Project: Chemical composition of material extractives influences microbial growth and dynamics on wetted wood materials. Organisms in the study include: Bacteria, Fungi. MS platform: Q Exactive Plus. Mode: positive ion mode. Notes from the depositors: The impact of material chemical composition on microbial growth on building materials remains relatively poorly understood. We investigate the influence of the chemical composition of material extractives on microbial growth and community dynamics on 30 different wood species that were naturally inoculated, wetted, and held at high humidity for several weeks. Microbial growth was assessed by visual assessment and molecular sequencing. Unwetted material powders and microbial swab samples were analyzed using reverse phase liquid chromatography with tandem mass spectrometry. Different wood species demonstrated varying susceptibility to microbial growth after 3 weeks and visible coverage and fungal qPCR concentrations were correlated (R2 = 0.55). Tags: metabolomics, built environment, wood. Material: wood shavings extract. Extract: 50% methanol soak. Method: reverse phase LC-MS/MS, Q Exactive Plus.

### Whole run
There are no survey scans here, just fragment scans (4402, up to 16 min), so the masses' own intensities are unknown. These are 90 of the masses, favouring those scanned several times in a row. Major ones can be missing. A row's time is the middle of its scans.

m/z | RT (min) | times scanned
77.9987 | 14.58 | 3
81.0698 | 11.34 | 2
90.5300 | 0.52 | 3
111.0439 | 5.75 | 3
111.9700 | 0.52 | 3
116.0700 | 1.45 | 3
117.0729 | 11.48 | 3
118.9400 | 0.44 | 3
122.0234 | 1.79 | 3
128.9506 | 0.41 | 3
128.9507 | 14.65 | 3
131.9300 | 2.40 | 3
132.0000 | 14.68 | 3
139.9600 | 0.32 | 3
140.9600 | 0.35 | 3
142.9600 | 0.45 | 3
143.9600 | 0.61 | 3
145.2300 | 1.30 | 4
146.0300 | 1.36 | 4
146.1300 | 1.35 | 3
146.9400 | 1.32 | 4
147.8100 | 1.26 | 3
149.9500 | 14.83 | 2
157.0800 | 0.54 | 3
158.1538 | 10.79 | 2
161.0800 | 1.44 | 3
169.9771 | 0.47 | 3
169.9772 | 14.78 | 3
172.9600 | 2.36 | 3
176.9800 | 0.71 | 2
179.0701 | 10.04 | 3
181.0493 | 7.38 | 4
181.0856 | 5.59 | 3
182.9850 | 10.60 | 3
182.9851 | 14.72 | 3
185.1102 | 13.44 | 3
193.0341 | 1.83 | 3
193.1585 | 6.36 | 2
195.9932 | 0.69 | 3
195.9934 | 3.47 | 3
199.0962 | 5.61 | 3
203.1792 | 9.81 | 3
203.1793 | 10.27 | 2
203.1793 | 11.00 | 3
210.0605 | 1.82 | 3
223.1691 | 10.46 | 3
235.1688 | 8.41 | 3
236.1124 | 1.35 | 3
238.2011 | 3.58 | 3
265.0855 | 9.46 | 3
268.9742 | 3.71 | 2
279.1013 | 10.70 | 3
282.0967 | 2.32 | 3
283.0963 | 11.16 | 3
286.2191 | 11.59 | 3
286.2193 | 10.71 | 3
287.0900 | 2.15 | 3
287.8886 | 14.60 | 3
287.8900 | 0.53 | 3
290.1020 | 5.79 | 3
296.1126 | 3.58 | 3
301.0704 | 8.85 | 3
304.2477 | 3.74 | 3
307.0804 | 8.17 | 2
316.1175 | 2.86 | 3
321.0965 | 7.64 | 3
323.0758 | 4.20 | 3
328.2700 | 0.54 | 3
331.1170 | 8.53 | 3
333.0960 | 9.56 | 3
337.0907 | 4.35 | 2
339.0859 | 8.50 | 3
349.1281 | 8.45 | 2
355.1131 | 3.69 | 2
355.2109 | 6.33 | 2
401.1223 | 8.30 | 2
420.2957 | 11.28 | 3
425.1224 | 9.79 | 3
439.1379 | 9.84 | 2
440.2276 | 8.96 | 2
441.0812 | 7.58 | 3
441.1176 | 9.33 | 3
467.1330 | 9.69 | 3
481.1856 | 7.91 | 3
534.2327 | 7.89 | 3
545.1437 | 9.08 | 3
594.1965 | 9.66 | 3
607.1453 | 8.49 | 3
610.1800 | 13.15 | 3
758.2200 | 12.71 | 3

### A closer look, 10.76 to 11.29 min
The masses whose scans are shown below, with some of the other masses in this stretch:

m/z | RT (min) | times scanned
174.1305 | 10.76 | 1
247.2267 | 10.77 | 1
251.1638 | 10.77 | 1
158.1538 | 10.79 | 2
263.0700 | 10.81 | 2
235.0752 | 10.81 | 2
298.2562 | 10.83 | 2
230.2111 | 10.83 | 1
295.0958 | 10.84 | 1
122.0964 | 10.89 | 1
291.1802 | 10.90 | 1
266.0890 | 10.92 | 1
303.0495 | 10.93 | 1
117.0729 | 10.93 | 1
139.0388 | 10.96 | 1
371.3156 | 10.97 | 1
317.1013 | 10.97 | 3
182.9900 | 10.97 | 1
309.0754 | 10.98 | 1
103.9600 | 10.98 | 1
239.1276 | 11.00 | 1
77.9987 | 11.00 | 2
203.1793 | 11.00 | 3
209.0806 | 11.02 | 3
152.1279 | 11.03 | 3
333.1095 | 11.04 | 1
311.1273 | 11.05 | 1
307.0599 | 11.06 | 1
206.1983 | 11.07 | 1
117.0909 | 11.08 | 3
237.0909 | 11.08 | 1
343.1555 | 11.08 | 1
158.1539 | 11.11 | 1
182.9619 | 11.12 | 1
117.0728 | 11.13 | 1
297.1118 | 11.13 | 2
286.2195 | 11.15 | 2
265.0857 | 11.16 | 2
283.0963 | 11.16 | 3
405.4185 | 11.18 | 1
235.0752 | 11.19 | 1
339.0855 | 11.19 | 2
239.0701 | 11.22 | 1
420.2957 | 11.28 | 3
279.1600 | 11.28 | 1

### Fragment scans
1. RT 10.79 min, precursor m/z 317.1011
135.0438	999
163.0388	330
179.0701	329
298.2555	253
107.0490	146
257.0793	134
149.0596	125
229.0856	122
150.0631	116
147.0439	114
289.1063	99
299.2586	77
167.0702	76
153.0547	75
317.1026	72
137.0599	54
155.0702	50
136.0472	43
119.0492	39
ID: Likely formula C17H16O6 ([M+H]+, ion C17H17O6+). (p = 0.91).
Annotated peaks:
107.0490: C7H7O+
135.0438: C8H7O2+
137.0599: C8H9O2+
147.0439: C9H7O2+
149.0596: C9H9O2+
153.0547: C8H9O3+
155.0702: C8H11O3+
163.0388: C9H7O3+
167.0702: C9H11O3+
179.0701: C10H11O3+
229.0856: C14H13O3+ loss of C3H4O3
289.1063: C16H17O5+ loss of CO
317.1026: C17H17O6+ (precursor)
Candidates for C17H16O6 [M+H]+, with the chance of each:
COc1cc(C2COc3cc(O)ccc3C2=O)cc(OC)c1O (10%)
violanone, COc1ccc(C2COc3cc(O)ccc3C2=O)c(OC)c1O (9%)
COc1cc(C2COc3cc(O)ccc3C2=O)cc(O)c1OC (in silico) (8%)
something else (73%)

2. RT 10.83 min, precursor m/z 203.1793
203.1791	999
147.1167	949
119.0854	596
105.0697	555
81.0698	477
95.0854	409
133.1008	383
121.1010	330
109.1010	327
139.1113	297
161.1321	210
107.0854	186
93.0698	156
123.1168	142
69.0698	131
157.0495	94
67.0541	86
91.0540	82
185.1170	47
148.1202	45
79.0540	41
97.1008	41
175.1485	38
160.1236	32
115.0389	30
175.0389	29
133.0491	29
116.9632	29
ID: Composition C15H23+; not identified further. (p = 1.00).
Annotated peaks:
67.0541: C5H7+
69.0698: C5H9+
79.0540: C6H7+
81.0698: C6H9+
91.0540: C7H7+
93.0698: C7H9+
95.0854: C7H11+
97.1008: C7H13+
105.0697: C8H9+ loss of C7H14
107.0854: C8H11+ loss of C7H12
109.1010: C8H13+ loss of C7H10
119.0854: C9H11+ loss of C6H12
121.1010: C9H13+ loss of C6H10
123.1168: C9H15+ loss of C6H8
133.1008: C10H13+ loss of C5H10
147.1167: C11H15+ loss of C4H8
161.1321: C12H17+ loss of C3H6
203.1791: C15H23+ (precursor)

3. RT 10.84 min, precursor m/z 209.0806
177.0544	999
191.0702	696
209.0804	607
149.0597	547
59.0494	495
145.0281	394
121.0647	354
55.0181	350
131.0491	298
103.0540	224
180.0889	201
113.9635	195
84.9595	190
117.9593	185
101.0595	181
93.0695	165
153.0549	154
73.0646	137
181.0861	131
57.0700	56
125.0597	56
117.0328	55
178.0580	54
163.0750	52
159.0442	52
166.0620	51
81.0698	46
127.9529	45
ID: Composition C11H13O4+; not identified further. (p = 1.00).
Annotated peaks:
55.0181: C3H3O+
57.0700: C4H9+
59.0494: C3H7O+
73.0646: C4H9O+
81.0698: C6H9+
93.0695: C7H9+
101.0595: C5H9O2+
103.0540: C8H7+
117.0328: C8H5O+ loss of C3H8O3
121.0647: C8H9O+ loss of C3H4O3
125.0597: C7H9O2+ loss of C4H4O2
131.0491: C9H7O+ loss of C2H6O3
145.0281: C9H5O2+
149.0597: C9H9O2+ loss of C2H4O2
153.0549: C8H9O3+ loss of C3H4O
159.0442: C10H7O2+
163.0750: C10H11O2+ loss of CH2O2
177.0544: C10H9O3+ loss of CH4O
181.0861: C10H13O3+ loss of CO
191.0702: C11H11O3+ loss of H2O
209.0804: C11H13O4+ (precursor)
Candidates for C11H12O4 [M+H]+, with the chance of each:
Sinapaldehyde, COc1cc(C=CC=O)cc(OC)c1O (19%)
Methyl ferulate, COC(=O)C=Cc1ccc(O)c(OC)c1 (6%)
something else (75%)

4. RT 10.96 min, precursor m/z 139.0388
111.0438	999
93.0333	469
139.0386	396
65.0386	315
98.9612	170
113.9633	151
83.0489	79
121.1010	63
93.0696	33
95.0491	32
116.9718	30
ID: [M+H]+ of C7H6O3; best candidate, uncertain: 3,4-Dihydroxybenzaldehyde, O=Cc1ccc(O)c(O)c1. (p = 0.59).
Annotated peaks:
65.0386: C5H5+ loss of C2H2O3
83.0489: C5H7O+ loss of C2O2
93.0333: C6H5O+ loss of CH2O2
111.0438: C6H7O2+ loss of CO
139.0386: C7H7O3+ (precursor)
Candidates for C7H6O3 [M+H]+, with the chance of each:
3,4-Dihydroxybenzaldehyde, O=Cc1ccc(O)c(O)c1 (59%)
2,3-Dihydroxybenzaldehyde, O=Cc1cccc(O)c1O (6%)
2,5-Dihydroxybenzaldehyde, O=Cc1cc(O)ccc1O (4%)
something else (31%)

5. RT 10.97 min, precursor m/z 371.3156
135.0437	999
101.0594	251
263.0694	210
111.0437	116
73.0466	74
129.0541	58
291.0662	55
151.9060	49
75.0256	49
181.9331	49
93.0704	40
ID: Tentative composition C22H43O4+.

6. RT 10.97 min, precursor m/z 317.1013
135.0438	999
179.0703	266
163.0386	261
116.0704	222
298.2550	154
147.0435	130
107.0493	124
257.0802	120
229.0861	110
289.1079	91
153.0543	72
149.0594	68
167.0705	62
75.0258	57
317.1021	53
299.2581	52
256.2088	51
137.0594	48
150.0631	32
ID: Likely formula C17H16O6 ([M+H]+, ion C17H17O6+). (p = 0.91).
Annotated peaks:
107.0493: C7H7O+
135.0438: C8H7O2+
137.0594: C8H9O2+
147.0435: C9H7O2+
149.0594: C9H9O2+
153.0543: C8H9O3+
163.0386: C9H7O3+
167.0705: C9H11O3+
179.0703: C10H11O3+
229.0861: C14H13O3+ loss of C3H4O3
257.0802: C15H13O4+ loss of C2H4O2
317.1021: C17H17O6+ (precursor)
Candidates for C17H16O6 [M+H]+, with the chance of each:
COc1cc(C2COc3cc(O)ccc3C2=O)cc(OC)c1O (10%)
violanone, COc1ccc(C2COc3cc(O)ccc3C2=O)c(OC)c1O (9%)
COc1cc(C2COc3cc(O)ccc3C2=O)cc(O)c1OC (in silico) (8%)
something else (73%)

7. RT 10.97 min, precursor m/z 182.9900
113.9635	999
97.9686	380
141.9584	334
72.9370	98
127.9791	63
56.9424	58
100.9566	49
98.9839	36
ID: Reads as inorganic or metal-containing ion. (p = 0.80)

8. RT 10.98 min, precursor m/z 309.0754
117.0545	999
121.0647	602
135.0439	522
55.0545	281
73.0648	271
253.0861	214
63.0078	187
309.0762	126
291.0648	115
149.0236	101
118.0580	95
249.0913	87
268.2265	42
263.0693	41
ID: Composition C18H13O5+; not identified further.

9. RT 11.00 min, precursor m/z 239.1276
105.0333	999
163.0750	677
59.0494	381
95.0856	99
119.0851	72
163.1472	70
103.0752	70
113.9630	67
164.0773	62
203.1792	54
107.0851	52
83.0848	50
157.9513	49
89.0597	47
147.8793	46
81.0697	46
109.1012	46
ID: Likely formula C13H18O4 ([M+H]+, ion C13H19O4+). (p = 0.97).
Annotated peaks:
59.0494: C3H7O+
81.0697: C6H9+
83.0848: C6H11+
89.0597: C4H9O2+
95.0856: C7H11+
103.0752: C5H11O2+
105.0333: C7H5O+
107.0851: C8H11+
109.1012: C8H13+
119.0851: C9H11+
163.0750: C10H11O2+ loss of C3H8O2
Candidates for C13H18O4 [M+H]+, with the chance of each:
2-[2-(2-methoxyethoxy)ethoxy]-1-phenylethanone, COCCOCCOCC(=O)c1ccccc1 (14%)
1-(2-hydroxypropoxy)propan-2-yl benzoate, CC(O)COCC(C)OC(=O)c1ccccc1 (9%)
something else (77%)

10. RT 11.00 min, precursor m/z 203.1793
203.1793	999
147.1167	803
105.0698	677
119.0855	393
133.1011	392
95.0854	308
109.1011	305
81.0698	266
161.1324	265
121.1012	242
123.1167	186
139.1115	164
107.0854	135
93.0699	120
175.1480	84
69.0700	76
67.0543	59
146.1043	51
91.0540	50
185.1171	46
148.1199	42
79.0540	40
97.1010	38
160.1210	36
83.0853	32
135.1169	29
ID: Composition C15H23+; not identified further. (p = 1.00).
Annotated peaks:
67.0543: C5H7+
69.0700: C5H9+
79.0540: C6H7+
81.0698: C6H9+
83.0853: C6H11+
91.0540: C7H7+
93.0699: C7H9+
95.0854: C7H11+
97.1010: C7H13+
105.0698: C8H9+ loss of C7H14
107.0854: C8H11+ loss of C7H12
109.1011: C8H13+ loss of C7H10
119.0855: C9H11+ loss of C6H12
121.1012: C9H13+ loss of C6H10
123.1167: C9H15+ loss of C6H8
133.1011: C10H13+ loss of C5H10
147.1167: C11H15+ loss of C4H8
161.1324: C12H17+ loss of C3H6
175.1480: C13H19+ loss of C2H4
203.1793: C15H23+ (precursor)

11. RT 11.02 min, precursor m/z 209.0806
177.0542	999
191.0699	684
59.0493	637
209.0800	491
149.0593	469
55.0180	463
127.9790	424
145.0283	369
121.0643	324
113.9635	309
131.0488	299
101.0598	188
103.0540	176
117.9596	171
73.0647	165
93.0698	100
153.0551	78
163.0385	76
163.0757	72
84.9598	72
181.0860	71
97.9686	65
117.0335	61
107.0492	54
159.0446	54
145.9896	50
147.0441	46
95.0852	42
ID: Level 3: C11H12O4 | [M+H]+ | Sinapaldehyde or isomer | c1(OC)cc(C=CC=O)cc(OC)c1O.
Annotated peaks:
55.0180: C3H3O+
93.0698: C7H9+
103.0540: C8H7+
107.0492: C7H7O+
117.0335: C8H5O+ loss of C3H8O3
121.0643: C8H9O+ loss of C3H4O3
131.0488: C9H7O+ loss of C2H6O3
145.0283: C9H5O2+
147.0441: C9H7O2+ loss of C2H6O2
149.0593: C9H9O2+ loss of C2H4O2
153.0551: C8H9O3+ loss of C3H4O
159.0446: C10H7O2+
177.0542: C10H9O3+ loss of CH4O
191.0699: C11H11O3+ loss of H2O
209.0800: C11H13O4+ (precursor)

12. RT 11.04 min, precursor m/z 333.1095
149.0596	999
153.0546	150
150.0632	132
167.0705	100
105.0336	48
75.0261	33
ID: Tentative composition C19H18NaO4+. This ion alone may not settle the call. (p = 0.77).
Annotated peaks:
105.0336: C7H5O+
149.0596: C9H9O2+
153.0546: C8H9O3+
167.0705: C9H11O3+

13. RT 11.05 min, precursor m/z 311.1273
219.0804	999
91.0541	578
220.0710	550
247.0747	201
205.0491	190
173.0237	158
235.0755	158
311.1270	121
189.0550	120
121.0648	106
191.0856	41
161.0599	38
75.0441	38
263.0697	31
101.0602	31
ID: Tentative composition C19H19O4+. (p = 0.78).
Annotated peaks:
91.0541: C7H7+
121.0648: C8H9O+
189.0550: C11H9O3+
191.0856: C15H11+
205.0491: C11H9O4+
219.0804: C16H11O+ loss of C3H8O3
235.0755: C16H11O2+ loss of C3H8O2
247.0747: C17H11O2+
311.1270: C19H19O4+ (precursor)

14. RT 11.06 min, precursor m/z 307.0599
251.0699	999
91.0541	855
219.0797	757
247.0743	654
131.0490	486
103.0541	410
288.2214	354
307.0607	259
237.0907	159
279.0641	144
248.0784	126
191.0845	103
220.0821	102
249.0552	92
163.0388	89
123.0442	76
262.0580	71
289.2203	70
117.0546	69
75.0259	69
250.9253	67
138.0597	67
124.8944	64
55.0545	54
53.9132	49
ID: Composition C18H11O5+; not identified further. (p = 0.99).
Annotated peaks:
191.0845: C15H11+
219.0797: C16H11O+ loss of C2O4
249.0552: C16H9O3+ loss of C2H2O2
251.0699: C16H11O3+ loss of C2O2
279.0641: C17H11O4+ loss of CO
307.0607: C18H11O5+ (precursor)

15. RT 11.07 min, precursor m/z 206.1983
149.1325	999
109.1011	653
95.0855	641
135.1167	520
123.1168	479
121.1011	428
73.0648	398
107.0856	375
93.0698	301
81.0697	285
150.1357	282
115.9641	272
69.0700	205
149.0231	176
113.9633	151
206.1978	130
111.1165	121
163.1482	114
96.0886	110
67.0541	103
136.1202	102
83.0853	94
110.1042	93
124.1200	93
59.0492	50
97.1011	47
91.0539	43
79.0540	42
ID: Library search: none. No formula scored well.

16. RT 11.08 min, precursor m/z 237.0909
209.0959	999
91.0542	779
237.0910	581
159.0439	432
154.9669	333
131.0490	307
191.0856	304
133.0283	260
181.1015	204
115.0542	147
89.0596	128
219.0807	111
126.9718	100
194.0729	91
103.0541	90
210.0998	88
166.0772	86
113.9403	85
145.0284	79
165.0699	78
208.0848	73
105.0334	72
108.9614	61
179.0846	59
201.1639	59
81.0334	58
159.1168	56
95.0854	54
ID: Composition C16H13O2+; not identified further. (p = 1.00).
Annotated peaks:
81.0334: C5H5O+
91.0542: C7H7+
103.0541: C8H7+
105.0334: C7H5O+
115.0542: C9H7+
131.0490: C9H7O+
133.0283: C8H5O2+
145.0284: C9H5O2+ loss of C7H8
159.0439: C10H7O2+ loss of C6H6
165.0699: C13H9+ loss of C3H4O2
179.0846: C14H11+ loss of C2H2O2
181.1015: C14H13+ loss of C2O2
191.0856: C15H11+ loss of CH2O2
209.0959: C15H13O+ loss of CO
219.0807: C16H11O+ loss of H2O
237.0910: C16H13O2+ (precursor)

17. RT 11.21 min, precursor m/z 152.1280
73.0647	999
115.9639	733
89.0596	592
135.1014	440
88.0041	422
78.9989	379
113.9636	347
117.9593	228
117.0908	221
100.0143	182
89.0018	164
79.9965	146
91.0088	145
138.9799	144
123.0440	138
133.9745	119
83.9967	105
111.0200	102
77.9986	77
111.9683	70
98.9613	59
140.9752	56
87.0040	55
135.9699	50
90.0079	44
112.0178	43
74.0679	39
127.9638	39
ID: [M+NH4]+ of C6H14O3; best candidate, uncertain: 2-(2-Ethoxyethoxy)ethanol, CCOCCOCCO. Some main peaks are unassigned, so the spectrum may be mixed.

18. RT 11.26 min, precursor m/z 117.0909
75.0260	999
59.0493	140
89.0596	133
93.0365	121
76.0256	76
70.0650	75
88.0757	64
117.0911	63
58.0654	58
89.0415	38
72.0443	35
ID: Composition C6H13O2+; not identified further. This ion alone may not settle the call. Some main peaks are unassigned, so the spectrum may be mixed.

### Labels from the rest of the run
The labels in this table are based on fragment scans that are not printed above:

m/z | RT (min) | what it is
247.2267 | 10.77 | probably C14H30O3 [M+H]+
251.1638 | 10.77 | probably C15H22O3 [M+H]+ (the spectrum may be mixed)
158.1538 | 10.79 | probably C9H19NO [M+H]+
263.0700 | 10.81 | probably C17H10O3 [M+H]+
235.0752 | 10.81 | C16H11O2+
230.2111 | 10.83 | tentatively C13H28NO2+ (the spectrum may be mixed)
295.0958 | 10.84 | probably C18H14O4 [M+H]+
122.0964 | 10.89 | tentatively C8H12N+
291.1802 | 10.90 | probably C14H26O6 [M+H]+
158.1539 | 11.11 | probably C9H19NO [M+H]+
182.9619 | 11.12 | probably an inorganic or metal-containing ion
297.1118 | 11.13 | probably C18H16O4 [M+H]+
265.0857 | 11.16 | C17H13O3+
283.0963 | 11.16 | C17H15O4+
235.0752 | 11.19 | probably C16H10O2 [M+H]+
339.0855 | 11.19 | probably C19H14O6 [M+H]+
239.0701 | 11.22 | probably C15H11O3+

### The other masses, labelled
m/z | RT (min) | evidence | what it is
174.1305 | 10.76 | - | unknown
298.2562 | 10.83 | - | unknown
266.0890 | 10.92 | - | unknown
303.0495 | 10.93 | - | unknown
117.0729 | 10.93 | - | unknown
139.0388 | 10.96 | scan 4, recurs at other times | tentatively 3,4-Dihydroxybenzaldehyde, C7H6O3 [M+H]+ (perhaps background, or a peak's tail)
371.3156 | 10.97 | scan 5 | tentatively C22H43O4+
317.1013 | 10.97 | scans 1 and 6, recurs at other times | probably C17H16O6 [M+H]+ (perhaps background, or a peak's tail)
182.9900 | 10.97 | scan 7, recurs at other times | probably an inorganic or metal-containing ion (perhaps background, or a peak's tail)
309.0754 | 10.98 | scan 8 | probably C18H13O5+
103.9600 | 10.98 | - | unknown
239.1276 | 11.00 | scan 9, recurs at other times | probably C13H18O4 [M+H]+ (perhaps background, or a peak's tail)
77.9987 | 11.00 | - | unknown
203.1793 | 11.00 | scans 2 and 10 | C15H23+
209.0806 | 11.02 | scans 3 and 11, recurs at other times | tentatively Sinapaldehyde or an isomer, C11H12O4 [M+H]+ (perhaps background, or a peak's tail)
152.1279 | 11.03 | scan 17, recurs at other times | tentatively 2-(2-Ethoxyethoxy)ethanol, C6H14O3 [M+NH4]+ (the spectrum may be mixed), usually a lab contaminant (perhaps background, or a peak's tail)
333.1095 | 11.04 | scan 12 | tentatively C19H18NaO4+
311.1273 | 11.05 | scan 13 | tentatively C19H19O4+
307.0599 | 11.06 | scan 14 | C18H11O5+
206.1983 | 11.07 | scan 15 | unknown
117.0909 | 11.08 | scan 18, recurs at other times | probably C6H13O2+ (the spectrum may be mixed) (perhaps background, or a peak's tail)
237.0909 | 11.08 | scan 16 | C16H13O2+
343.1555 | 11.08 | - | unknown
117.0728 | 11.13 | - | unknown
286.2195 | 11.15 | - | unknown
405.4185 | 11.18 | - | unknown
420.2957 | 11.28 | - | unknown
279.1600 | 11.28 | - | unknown